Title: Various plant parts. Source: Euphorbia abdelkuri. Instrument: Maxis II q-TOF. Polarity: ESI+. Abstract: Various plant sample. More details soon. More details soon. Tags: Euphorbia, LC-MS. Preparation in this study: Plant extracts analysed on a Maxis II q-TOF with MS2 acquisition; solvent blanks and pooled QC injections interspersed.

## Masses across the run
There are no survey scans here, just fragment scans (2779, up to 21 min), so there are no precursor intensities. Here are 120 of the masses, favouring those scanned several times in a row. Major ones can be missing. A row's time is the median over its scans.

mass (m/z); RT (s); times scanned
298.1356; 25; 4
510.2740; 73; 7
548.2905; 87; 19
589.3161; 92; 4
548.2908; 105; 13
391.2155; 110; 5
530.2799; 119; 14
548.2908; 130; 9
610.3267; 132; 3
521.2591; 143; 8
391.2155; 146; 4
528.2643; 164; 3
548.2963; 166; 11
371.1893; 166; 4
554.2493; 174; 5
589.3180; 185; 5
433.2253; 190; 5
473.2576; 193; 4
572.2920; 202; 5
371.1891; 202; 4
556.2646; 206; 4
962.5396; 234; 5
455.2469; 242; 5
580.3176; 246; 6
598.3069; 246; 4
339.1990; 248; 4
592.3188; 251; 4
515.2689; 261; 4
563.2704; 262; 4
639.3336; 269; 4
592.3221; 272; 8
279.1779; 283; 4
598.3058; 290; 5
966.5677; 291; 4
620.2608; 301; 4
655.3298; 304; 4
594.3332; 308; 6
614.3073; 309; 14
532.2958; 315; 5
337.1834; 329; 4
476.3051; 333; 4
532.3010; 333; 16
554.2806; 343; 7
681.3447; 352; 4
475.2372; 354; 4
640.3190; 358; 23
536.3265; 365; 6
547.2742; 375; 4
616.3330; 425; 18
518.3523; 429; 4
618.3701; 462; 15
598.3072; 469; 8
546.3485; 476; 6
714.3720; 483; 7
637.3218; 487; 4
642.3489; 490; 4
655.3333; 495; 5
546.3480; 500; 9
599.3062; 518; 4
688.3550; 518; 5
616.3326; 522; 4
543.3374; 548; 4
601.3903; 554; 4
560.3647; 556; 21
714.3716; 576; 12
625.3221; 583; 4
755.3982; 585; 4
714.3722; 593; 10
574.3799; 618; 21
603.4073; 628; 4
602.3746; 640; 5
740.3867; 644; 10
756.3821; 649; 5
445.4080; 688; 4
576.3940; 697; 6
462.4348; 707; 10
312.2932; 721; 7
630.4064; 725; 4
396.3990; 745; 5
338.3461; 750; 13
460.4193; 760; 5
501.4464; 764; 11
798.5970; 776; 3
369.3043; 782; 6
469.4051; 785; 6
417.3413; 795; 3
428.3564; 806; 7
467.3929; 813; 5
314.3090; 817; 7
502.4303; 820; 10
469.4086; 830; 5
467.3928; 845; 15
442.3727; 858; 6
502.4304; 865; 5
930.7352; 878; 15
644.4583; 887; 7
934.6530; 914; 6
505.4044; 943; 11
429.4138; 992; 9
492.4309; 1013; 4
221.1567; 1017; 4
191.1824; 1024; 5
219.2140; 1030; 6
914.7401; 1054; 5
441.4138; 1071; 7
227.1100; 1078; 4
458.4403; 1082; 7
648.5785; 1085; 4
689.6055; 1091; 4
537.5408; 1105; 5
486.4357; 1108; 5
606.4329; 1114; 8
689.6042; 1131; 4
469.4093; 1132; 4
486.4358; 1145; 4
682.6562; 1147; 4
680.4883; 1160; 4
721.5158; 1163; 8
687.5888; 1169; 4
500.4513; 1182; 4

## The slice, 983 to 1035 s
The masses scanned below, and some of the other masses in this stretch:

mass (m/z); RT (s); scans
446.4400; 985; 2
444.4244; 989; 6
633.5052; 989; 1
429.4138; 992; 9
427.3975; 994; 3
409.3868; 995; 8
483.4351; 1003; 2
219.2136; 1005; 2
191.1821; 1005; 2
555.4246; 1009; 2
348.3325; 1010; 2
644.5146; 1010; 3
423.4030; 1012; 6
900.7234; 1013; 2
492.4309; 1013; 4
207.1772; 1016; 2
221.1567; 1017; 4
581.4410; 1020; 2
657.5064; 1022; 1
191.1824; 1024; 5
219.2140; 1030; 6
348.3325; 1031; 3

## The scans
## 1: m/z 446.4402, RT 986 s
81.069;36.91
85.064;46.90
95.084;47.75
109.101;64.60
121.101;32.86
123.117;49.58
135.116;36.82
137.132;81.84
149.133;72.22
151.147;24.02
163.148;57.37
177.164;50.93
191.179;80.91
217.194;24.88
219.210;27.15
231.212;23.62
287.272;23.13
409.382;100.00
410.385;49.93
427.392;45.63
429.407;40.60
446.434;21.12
Ion C30H56NO+, likely [M+NH4]+ of C30H52O; structure open. This scan alone may not settle the call. Confidence 0.72.
Fragment ions:
81.069: C6H9+
85.064: C5H9O+
95.084: C7H11+
109.101: C8H13+
121.101: C9H13+
123.117: C9H15+
135.116: C10H15+
137.132: C10H17+
149.133: C11H17+
151.147: C11H19+
163.148: C12H19+
177.164: C13H21+
191.179: C14H23+
217.194: C16H25+
219.210: C16H27+
231.212: C17H27+
287.272: C21H35+
429.407: C30H53O+
446.434: precursor

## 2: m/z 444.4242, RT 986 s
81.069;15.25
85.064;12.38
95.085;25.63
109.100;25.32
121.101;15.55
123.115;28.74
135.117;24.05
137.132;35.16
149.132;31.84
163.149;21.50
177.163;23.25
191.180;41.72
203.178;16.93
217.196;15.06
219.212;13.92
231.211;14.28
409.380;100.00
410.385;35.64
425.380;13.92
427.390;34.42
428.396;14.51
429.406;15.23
Ion C30H54NO+, likely [M+NH4]+ of C30H50O; structure open. Confidence 0.87. Likely class: Prenol lipids.
Fragment ions:
81.069: C6H9+
85.064: C5H9O+
95.085: C7H11+
109.100: C8H13+
121.101: C9H13+
123.115: C9H15+
135.117: C10H15+
137.132: C10H17+
149.132: C11H17+
163.149: C12H19+
177.163: C13H21+
191.180: C14H23+
203.178: C15H23+
217.196: C16H25+
219.212: C16H27+
231.211: C17H27+
409.380: C30H49+
427.390: C30H51O+

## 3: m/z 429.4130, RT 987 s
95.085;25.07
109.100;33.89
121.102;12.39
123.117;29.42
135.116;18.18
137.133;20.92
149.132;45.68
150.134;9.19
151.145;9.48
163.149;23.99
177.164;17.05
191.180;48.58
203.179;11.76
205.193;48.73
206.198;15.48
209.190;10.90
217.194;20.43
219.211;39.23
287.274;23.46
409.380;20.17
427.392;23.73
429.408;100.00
Ion C30H53O+, likely [M+H]+ of C30H52O; structure open. Confidence 0.95.
Fragment ions:
95.085: C7H11+
109.100: C8H13+
121.102: C9H13+
123.117: C9H15+
135.116: C10H15+
137.133: C10H17+
149.132: C11H17+
163.149: C12H19+
177.164: C13H21+
191.180: C14H23+
203.179: C15H23+
205.193: C15H25+
209.190: C14H25O+
217.194: C16H25+
219.211: C16H27+
287.274: C21H35+
429.408: precursor
Possible structures for C30H52O [M+H]+ (probability):
Diplopterol, CC(C)(O)C1CCC2(C)C1CCC1(C)C2CCC2C3(C)CCCC(C)(C)C3CCC21C, p=5%
Epifriedelanol, CC1C(O)CCC2C1(C)CCC1C2(C)CCC2(C)C3CC(C)(C)CCC3(C)CCC12C, p=5%
CC1CCC2(C)CCC3(C)C(CCC4C5(C)C(O)CCC(C)(C)C5CCC43C)C2C1C, p=4%
moretan-29-ol, CC(CO)C1CCC2(C)C1CCC1(C)C2CCC2C3(C)CCCC(C)(C)C3CCC21C, p=4%
Tetrahymanol, CC1(C)CCCC2(C)C1CCC1(C)C2CCC2C3(C)CCC(O)C(C)(C)C3CCC21C, p=3%
something else, p=79%

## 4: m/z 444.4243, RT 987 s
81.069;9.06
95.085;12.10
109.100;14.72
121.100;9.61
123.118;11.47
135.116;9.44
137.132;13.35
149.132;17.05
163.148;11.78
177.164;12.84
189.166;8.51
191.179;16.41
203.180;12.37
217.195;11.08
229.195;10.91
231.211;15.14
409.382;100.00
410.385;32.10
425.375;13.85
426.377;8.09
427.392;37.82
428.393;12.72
Ion C30H54NO+, likely [M+NH4]+ of C30H50O; structure open. Confidence 0.87. Likely class: Prenol lipids.
Fragment ions:
81.069: C6H9+
95.085: C7H11+
109.100: C8H13+
121.100: C9H13+
123.118: C9H15+
135.116: C10H15+
137.132: C10H17+
149.132: C11H17+
163.148: C12H19+
177.164: C13H21+
191.179: C14H23+
203.180: C15H23+
217.195: C16H25+
229.195: C17H25+
231.211: C17H27+
409.382: C30H49+
427.392: C30H51O+

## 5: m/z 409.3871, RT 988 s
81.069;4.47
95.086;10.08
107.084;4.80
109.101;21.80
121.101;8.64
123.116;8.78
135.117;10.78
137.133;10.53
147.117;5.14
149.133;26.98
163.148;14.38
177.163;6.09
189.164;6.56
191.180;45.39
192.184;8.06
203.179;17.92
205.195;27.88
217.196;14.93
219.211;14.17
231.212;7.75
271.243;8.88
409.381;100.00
Best ion formula, uncertain: C30H49+. This scan alone may not settle the call. Confidence 0.59.
Fragment ions:
81.069: C6H9+
95.086: C7H11+
107.084: C8H11+
109.101: C8H13+
121.101: C9H13+
123.116: C9H15+
135.117: C10H15+
137.133: C10H17+
147.117: C11H15+
149.133: C11H17+
163.148: C12H19+
177.163: C13H21+
189.164: C14H21+
191.180: C14H23+
203.179: C15H23+
205.195: C15H25+
217.196: C16H25+
219.211: C16H27+
231.212: C17H27+
271.243: C20H31+
409.381: precursor

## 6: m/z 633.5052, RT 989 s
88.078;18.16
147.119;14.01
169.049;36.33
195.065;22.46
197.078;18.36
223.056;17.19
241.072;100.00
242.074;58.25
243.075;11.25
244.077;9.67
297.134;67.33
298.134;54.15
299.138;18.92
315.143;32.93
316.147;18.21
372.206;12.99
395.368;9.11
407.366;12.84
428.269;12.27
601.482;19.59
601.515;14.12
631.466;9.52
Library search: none. No confident formula. Precursor loses CH4O to 601.482.

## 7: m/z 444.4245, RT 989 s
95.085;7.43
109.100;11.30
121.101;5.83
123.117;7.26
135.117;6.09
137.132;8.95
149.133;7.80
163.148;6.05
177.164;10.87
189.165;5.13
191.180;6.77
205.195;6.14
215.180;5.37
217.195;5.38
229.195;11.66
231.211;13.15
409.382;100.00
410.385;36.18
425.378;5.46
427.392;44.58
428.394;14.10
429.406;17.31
Ion C30H54NO+, likely [M+NH4]+ of C30H50O; structure open. Confidence 0.86. Likely class: Prenol lipids.
Fragment ions:
95.085: C7H11+
109.100: C8H13+
121.101: C9H13+
123.117: C9H15+
135.117: C10H15+
137.132: C10H17+
149.133: C11H17+
163.148: C12H19+
177.164: C13H21+
189.165: C14H21+
191.180: C14H23+
205.195: C15H25+
215.180: C16H23+
217.195: C16H25+
229.195: C17H25+
231.211: C17H27+
409.382: C30H49+
427.392: C30H51O+

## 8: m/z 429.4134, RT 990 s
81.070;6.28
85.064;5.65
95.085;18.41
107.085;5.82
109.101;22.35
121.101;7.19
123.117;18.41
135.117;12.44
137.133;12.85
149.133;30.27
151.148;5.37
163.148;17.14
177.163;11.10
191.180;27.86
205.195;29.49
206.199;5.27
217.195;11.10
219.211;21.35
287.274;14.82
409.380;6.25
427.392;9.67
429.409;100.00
Ion C30H53O+, likely [M+H]+ of C30H52O; structure open. Confidence 0.96.
Fragment ions:
81.070: C6H9+
85.064: C5H9O+
95.085: C7H11+
107.085: C8H11+
109.101: C8H13+
121.101: C9H13+
123.117: C9H15+
135.117: C10H15+
137.133: C10H17+
149.133: C11H17+
151.148: C11H19+
163.148: C12H19+
177.163: C13H21+
191.180: C14H23+
205.195: C15H25+
217.195: C16H25+
219.211: C16H27+
287.274: C21H35+
429.409: precursor
Possible structures for C30H52O [M+H]+ (probability):
Diplopterol, CC(C)(O)C1CCC2(C)C1CCC1(C)C2CCC2C3(C)CCCC(C)(C)C3CCC21C, p=5%
Epifriedelanol, CC1C(O)CCC2C1(C)CCC1C2(C)CCC2(C)C3CC(C)(C)CCC3(C)CCC12C, p=5%
CC1CCC2(C)CCC3(C)C(CCC4C5(C)C(O)CCC(C)(C)C5CCC43C)C2C1C, p=4%
moretan-29-ol, CC(CO)C1CCC2(C)C1CCC1(C)C2CCC2C3(C)CCCC(C)(C)C3CCC21C, p=4%
Tetrahymanol, CC1(C)CCCC2(C)C1CCC1(C)C2CCC2C3(C)CCC(O)C(C)(C)C3CCC21C, p=3%
something else, p=79%

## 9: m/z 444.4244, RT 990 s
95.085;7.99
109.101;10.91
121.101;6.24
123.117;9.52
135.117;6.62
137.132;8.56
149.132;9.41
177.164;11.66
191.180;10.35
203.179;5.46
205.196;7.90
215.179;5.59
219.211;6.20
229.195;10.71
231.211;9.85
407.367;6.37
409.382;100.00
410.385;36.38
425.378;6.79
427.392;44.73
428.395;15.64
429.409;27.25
Ion C30H54NO+, likely [M+NH4]+ of C30H50O; structure open. Confidence 0.85. Likely class: Prenol lipids.
Fragment ions:
95.085: C7H11+
109.101: C8H13+
121.101: C9H13+
123.117: C9H15+
135.117: C10H15+
137.132: C10H17+
149.132: C11H17+
177.164: C13H21+
191.180: C14H23+
203.179: C15H23+
205.196: C15H25+
215.179: C16H23+
219.211: C16H27+
229.195: C17H25+
231.211: C17H27+
409.382: C30H49+
427.392: C30H51O+

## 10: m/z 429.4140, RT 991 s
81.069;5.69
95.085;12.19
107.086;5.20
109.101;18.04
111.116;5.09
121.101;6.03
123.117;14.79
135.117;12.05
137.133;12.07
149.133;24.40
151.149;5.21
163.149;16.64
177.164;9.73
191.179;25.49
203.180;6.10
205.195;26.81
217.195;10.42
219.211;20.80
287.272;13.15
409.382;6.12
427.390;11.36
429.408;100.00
Best ion formula, uncertain: C30H53O+. This ion alone may not settle the call. Confidence 0.77.
Fragment ions:
81.069: C6H9+
95.085: C7H11+
107.086: C8H11+
109.101: C8H13+
111.116: C8H15+
121.101: C9H13+
123.117: C9H15+
135.117: C10H15+
137.133: C10H17+
149.133: C11H17+
151.149: C11H19+
163.149: C12H19+
177.164: C13H21+
191.179: C14H23+
203.180: C15H23+
205.195: C15H25+
217.195: C16H25+
219.211: C16H27+
287.272: C21H35+
429.408: precursor

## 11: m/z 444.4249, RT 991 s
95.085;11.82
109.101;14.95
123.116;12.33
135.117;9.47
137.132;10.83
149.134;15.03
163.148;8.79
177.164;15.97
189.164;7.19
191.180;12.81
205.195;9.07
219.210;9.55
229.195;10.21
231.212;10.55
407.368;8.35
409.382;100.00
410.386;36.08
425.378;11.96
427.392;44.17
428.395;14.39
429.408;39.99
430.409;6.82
Ion C30H54NO+, likely [M+NH4]+ of C30H50O; structure open. Confidence 0.85. Likely class: Prenol lipids.
Fragment ions:
95.085: C7H11+
109.101: C8H13+
123.116: C9H15+
135.117: C10H15+
137.132: C10H17+
163.148: C12H19+
177.164: C13H21+
189.164: C14H21+
191.180: C14H23+
205.195: C15H25+
219.210: C16H27+
229.195: C17H25+
231.212: C17H27+
409.382: C30H49+
427.392: C30H51O+

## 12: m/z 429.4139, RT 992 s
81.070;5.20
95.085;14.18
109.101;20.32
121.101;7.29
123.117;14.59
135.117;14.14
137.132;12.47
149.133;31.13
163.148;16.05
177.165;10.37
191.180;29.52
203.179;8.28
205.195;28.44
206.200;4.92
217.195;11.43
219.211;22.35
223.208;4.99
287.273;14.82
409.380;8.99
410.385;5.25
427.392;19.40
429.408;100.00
Ion C30H53O+, likely [M+H]+ of C30H52O; structure open. Confidence 0.96.
Fragment ions:
81.070: C6H9+
95.085: C7H11+
109.101: C8H13+
121.101: C9H13+
123.117: C9H15+
135.117: C10H15+
137.132: C10H17+
149.133: C11H17+
163.148: C12H19+
177.165: C13H21+
191.180: C14H23+
203.179: C15H23+
205.195: C15H25+
217.195: C16H25+
219.211: C16H27+
223.208: C15H27O+
287.273: C21H35+
429.408: precursor
Possible structures for C30H52O [M+H]+ (probability):
Diplopterol, CC(C)(O)C1CCC2(C)C1CCC1(C)C2CCC2C3(C)CCCC(C)(C)C3CCC21C, p=5%
Epifriedelanol, CC1C(O)CCC2C1(C)CCC1C2(C)CCC2(C)C3CC(C)(C)CCC3(C)CCC12C, p=5%
CC1CCC2(C)CCC3(C)C(CCC4C5(C)C(O)CCC(C)(C)C5CCC43C)C2C1C, p=4%
moretan-29-ol, CC(CO)C1CCC2(C)C1CCC1(C)C2CCC2C3(C)CCCC(C)(C)C3CCC21C, p=4%
Tetrahymanol, CC1(C)CCCC2(C)C1CCC1(C)C2CCC2C3(C)CCC(O)C(C)(C)C3CCC21C, p=3%
something else, p=79%

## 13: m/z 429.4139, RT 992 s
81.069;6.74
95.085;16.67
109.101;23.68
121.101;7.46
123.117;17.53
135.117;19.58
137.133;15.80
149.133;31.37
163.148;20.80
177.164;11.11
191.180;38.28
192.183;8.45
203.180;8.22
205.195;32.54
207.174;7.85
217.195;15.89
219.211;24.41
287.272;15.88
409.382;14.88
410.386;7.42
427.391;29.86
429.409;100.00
Ion C30H53O+, likely [M+H]+ of C30H52O; structure open. Confidence 0.96.
Fragment ions:
81.069: C6H9+
95.085: C7H11+
109.101: C8H13+
121.101: C9H13+
123.117: C9H15+
135.117: C10H15+
137.133: C10H17+
149.133: C11H17+
163.148: C12H19+
177.164: C13H21+
191.180: C14H23+
203.180: C15H23+
205.195: C15H25+
207.174: C14H23O+
217.195: C16H25+
219.211: C16H27+
287.272: C21H35+
429.409: precursor
Possible structures for C30H52O [M+H]+ (probability):
Diplopterol, CC(C)(O)C1CCC2(C)C1CCC1(C)C2CCC2C3(C)CCCC(C)(C)C3CCC21C, p=5%
Epifriedelanol, CC1C(O)CCC2C1(C)CCC1C2(C)CCC2(C)C3CC(C)(C)CCC3(C)CCC12C, p=5%
CC1CCC2(C)CCC3(C)C(CCC4C5(C)C(O)CCC(C)(C)C5CCC43C)C2C1C, p=4%
moretan-29-ol, CC(CO)C1CCC2(C)C1CCC1(C)C2CCC2C3(C)CCCC(C)(C)C3CCC21C, p=4%
Tetrahymanol, CC1(C)CCCC2(C)C1CCC1(C)C2CCC2C3(C)CCC(O)C(C)(C)C3CCC21C, p=3%
something else, p=79%

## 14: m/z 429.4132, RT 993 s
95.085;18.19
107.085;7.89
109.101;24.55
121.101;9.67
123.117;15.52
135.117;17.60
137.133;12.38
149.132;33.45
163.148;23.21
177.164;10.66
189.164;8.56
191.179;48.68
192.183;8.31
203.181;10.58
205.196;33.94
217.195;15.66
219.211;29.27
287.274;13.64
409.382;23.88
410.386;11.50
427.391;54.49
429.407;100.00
Ion C30H53O+, likely [M+H]+ of C30H52O; structure open. Confidence 0.96.
Fragment ions:
95.085: C7H11+
107.085: C8H11+
109.101: C8H13+
121.101: C9H13+
123.117: C9H15+
135.117: C10H15+
137.133: C10H17+
149.132: C11H17+
163.148: C12H19+
177.164: C13H21+
189.164: C14H21+
191.179: C14H23+
203.181: C15H23+
205.196: C15H25+
217.195: C16H25+
219.211: C16H27+
287.274: C21H35+
429.407: precursor
Possible structures for C30H52O [M+H]+ (probability):
Diplopterol, CC(C)(O)C1CCC2(C)C1CCC1(C)C2CCC2C3(C)CCCC(C)(C)C3CCC21C, p=5%
Epifriedelanol, CC1C(O)CCC2C1(C)CCC1C2(C)CCC2(C)C3CC(C)(C)CCC3(C)CCC12C, p=5%
CC1CCC2(C)CCC3(C)C(CCC4C5(C)C(O)CCC(C)(C)C5CCC43C)C2C1C, p=4%
moretan-29-ol, CC(CO)C1CCC2(C)C1CCC1(C)C2CCC2C3(C)CCCC(C)(C)C3CCC21C, p=4%
Tetrahymanol, CC1(C)CCCC2(C)C1CCC1(C)C2CCC2C3(C)CCC(O)C(C)(C)C3CCC21C, p=3%
something else, p=79%

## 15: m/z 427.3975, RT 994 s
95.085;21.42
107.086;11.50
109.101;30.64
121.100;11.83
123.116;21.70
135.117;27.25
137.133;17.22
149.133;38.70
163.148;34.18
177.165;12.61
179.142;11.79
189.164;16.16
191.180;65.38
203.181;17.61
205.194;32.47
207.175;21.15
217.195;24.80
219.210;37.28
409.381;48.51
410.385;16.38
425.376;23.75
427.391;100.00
Ion C30H51O+, likely [M+H]+ of C30H50O; structure open. This scan alone may not settle the call. Confidence 0.77.
Fragment ions:
95.085: C7H11+
107.086: C8H11+
109.101: C8H13+
121.100: C9H13+
123.116: C9H15+
135.117: C10H15+
137.133: C10H17+
149.133: C11H17+
163.148: C12H19+
177.165: C13H21+
179.142: C12H19O+
189.164: C14H21+
191.180: C14H23+
203.181: C15H23+
205.194: C15H25+
207.175: C14H23O+
217.195: C16H25+
219.210: C16H27+
409.381: C30H49+
427.391: precursor
Possible structures for C30H50O [M+H]+ (probability):
beta-amyrin, CC1(C)CCC2(C)CCC3(C)C(=CCC4C5(C)CCC(O)C(C)(C)C5CCC43C)C2C1, p=17%
hopenol B, C=C(C)C1CCC2(C)C1CCC1(C)C2CCC2C3(C)CCC(O)C(C)(C)C3CCC21C, p=9%
3-Epilupeol, C=C(C)C1CCC2(C)CCC3(C)C(CCC4C5(C)CCC(O)C(C)(C)C5CCC43C)C12, p=8%
lanosterol, CC(C)=CCCC(C)C1CCC2(C)C3=C(CCC12C)C1(C)CCC(O)C(C)(C)C1CC3, p=8%
something else, p=58%

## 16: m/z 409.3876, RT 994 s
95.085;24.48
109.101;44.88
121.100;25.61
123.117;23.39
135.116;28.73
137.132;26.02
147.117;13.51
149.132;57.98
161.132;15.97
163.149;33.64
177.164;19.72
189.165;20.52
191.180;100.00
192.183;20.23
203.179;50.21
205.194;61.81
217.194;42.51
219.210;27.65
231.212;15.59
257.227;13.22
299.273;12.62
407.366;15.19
Ion formula C30H49+; adduct and structure open. This scan alone may not settle the call. Confidence 0.91.
Fragment ions:
95.085: C7H11+
109.101: C8H13+
121.100: C9H13+
123.117: C9H15+
135.116: C10H15+
137.132: C10H17+
147.117: C11H15+
149.132: C11H17+
161.132: C12H17+
163.149: C12H19+
177.164: C13H21+
189.165: C14H21+
191.180: C14H23+
203.179: C15H23+
205.194: C15H25+
217.194: C16H25+
219.210: C16H27+
231.212: C17H27+
257.227: C19H29+
299.273: C22H35+

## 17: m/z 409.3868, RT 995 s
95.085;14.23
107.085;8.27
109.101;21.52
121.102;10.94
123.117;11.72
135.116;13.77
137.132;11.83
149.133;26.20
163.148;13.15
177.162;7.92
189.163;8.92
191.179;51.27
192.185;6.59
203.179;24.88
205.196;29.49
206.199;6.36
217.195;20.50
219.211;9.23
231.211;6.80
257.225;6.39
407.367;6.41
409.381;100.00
Ion formula C30H49+; adduct and structure open. This scan alone may not settle the call. Confidence 0.92.
Fragment ions:
95.085: C7H11+
107.085: C8H11+
109.101: C8H13+
121.102: C9H13+
123.117: C9H15+
135.116: C10H15+
137.132: C10H17+
149.133: C11H17+
163.148: C12H19+
177.162: C13H21+
189.163: C14H21+
191.179: C14H23+
203.179: C15H23+
205.196: C15H25+
217.195: C16H25+
219.211: C16H27+
231.211: C17H27+
257.225: C19H29+
409.381: precursor

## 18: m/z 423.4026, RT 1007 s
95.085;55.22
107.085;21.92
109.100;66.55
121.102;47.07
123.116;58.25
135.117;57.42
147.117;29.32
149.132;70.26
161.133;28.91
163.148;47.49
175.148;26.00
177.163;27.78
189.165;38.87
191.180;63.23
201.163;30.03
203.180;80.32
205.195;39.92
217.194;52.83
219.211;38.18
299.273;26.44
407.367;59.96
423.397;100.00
Best ion formula, uncertain: C31H51+. This scan alone may not settle the call. Confidence 0.78.
Fragment ions:
95.085: C7H11+
107.085: C8H11+
109.100: C8H13+
121.102: C9H13+
123.116: C9H15+
135.117: C10H15+
147.117: C11H15+
149.132: C11H17+
161.133: C12H17+
163.148: C12H19+
175.148: C13H19+
177.163: C13H21+
189.165: C14H21+
191.180: C14H23+
201.163: C15H21+
203.180: C15H23+
205.195: C15H25+
217.194: C16H25+
219.211: C16H27+
299.273: C22H35+
407.367: C30H47+
423.397: precursor

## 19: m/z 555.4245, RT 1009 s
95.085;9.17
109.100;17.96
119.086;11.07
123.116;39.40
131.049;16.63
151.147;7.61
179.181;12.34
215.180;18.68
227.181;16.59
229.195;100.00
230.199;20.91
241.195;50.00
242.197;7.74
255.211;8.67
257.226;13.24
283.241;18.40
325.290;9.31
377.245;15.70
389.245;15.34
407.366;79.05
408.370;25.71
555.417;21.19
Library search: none. Ranked ion formulas (unconfirmed): C39H55O2+ 0.15.

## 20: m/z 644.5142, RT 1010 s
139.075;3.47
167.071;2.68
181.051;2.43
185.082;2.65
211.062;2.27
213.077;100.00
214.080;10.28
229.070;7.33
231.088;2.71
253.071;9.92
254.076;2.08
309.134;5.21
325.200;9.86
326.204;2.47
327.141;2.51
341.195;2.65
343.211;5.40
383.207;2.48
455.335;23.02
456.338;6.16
Best ion formula, uncertain: C36H70NO8+. This scan alone may not settle the call. Confidence 0.56.
Fragment ions:
213.077: C10H13O5+
229.070: C10H13O6+
253.071: C12H13O6+
309.134: C16H21O6+
325.200: C18H29O5+
343.211: C18H31O6+
455.335: C26H47O6+

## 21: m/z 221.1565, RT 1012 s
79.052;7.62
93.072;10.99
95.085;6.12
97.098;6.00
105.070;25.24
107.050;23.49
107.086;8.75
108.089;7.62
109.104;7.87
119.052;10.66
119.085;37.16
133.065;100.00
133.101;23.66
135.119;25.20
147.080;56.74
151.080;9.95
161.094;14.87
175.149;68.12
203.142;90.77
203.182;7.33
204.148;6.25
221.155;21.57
Ion formula C14H21O2+; adduct and structure open. Confidence 1.00.
Fragment ions:
79.052: C6H7+
95.085: C7H11+
105.070: C8H9+
107.050: C7H7O+
107.086: C8H11+
119.085: C9H11+
133.065: C9H9O+
133.101: C10H13+
147.080: C10H11O+
161.094: C11H13O+
175.149: C13H19+
203.142: C14H19O+
221.155: precursor

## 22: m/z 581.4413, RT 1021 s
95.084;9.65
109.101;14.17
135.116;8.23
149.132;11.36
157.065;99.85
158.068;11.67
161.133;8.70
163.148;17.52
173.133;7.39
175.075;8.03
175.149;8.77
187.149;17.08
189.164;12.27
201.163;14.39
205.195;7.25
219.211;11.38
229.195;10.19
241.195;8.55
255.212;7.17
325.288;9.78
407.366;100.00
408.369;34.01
Ion formula C41H57O2+; adduct and structure open. Confidence 0.94.
Fragment ions:
95.084: C7H11+
109.101: C8H13+
135.116: C10H15+
149.132: C11H17+
157.065: C11H9O+
161.133: C12H17+
163.148: C12H19+
173.133: C13H17+
175.075: C11H11O2+
175.149: C13H19+
187.149: C14H19+
189.164: C14H21+
201.163: C15H21+
205.195: C15H25+
219.211: C16H27+
229.195: C17H25+
241.195: C18H25+
255.212: C19H27+
325.288: C24H37+
407.366: C30H47+

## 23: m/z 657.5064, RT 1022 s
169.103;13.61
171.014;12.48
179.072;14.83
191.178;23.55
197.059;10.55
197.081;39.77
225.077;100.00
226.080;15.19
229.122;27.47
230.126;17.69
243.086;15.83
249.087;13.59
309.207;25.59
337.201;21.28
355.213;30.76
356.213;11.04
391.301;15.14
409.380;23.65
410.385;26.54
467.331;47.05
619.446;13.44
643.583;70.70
Best ion formula, uncertain: C37H70NO8+. The selected precursor is its M+1 isotope peak. Confidence 0.57.

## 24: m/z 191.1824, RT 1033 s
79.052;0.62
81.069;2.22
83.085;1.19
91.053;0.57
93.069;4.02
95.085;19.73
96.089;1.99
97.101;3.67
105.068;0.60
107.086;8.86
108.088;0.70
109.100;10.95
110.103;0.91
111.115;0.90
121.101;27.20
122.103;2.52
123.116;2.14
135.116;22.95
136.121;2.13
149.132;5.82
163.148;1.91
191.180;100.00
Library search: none. No confident formula.

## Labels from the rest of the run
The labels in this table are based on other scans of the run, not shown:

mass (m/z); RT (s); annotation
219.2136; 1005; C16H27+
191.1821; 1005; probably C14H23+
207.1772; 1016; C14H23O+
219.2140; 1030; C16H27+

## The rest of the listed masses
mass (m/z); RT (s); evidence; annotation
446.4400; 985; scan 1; probably C30H52O [M+NH4]+
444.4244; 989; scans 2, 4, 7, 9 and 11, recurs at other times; probably C30H50O [M+NH4]+ (perhaps background, or a peak's tail)
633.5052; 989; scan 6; unlabelled
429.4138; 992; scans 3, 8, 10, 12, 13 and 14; probably C30H52O [M+H]+
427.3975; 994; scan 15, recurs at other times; probably C30H50O [M+H]+ (perhaps background, or a peak's tail)
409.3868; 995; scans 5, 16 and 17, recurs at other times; tentatively C30H49+ (perhaps background, or a peak's tail)
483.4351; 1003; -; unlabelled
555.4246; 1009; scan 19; unlabelled
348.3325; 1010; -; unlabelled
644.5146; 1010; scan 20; tentatively C36H70NO8+
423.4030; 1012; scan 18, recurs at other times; tentatively C31H51+ (perhaps background, or a peak's tail)
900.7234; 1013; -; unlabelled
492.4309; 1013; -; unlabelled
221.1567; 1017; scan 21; C14H21O2+
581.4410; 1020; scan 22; C41H57O2+
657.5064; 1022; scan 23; perhaps an isotope peak of C37H70NO8+
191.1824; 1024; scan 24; unlabelled
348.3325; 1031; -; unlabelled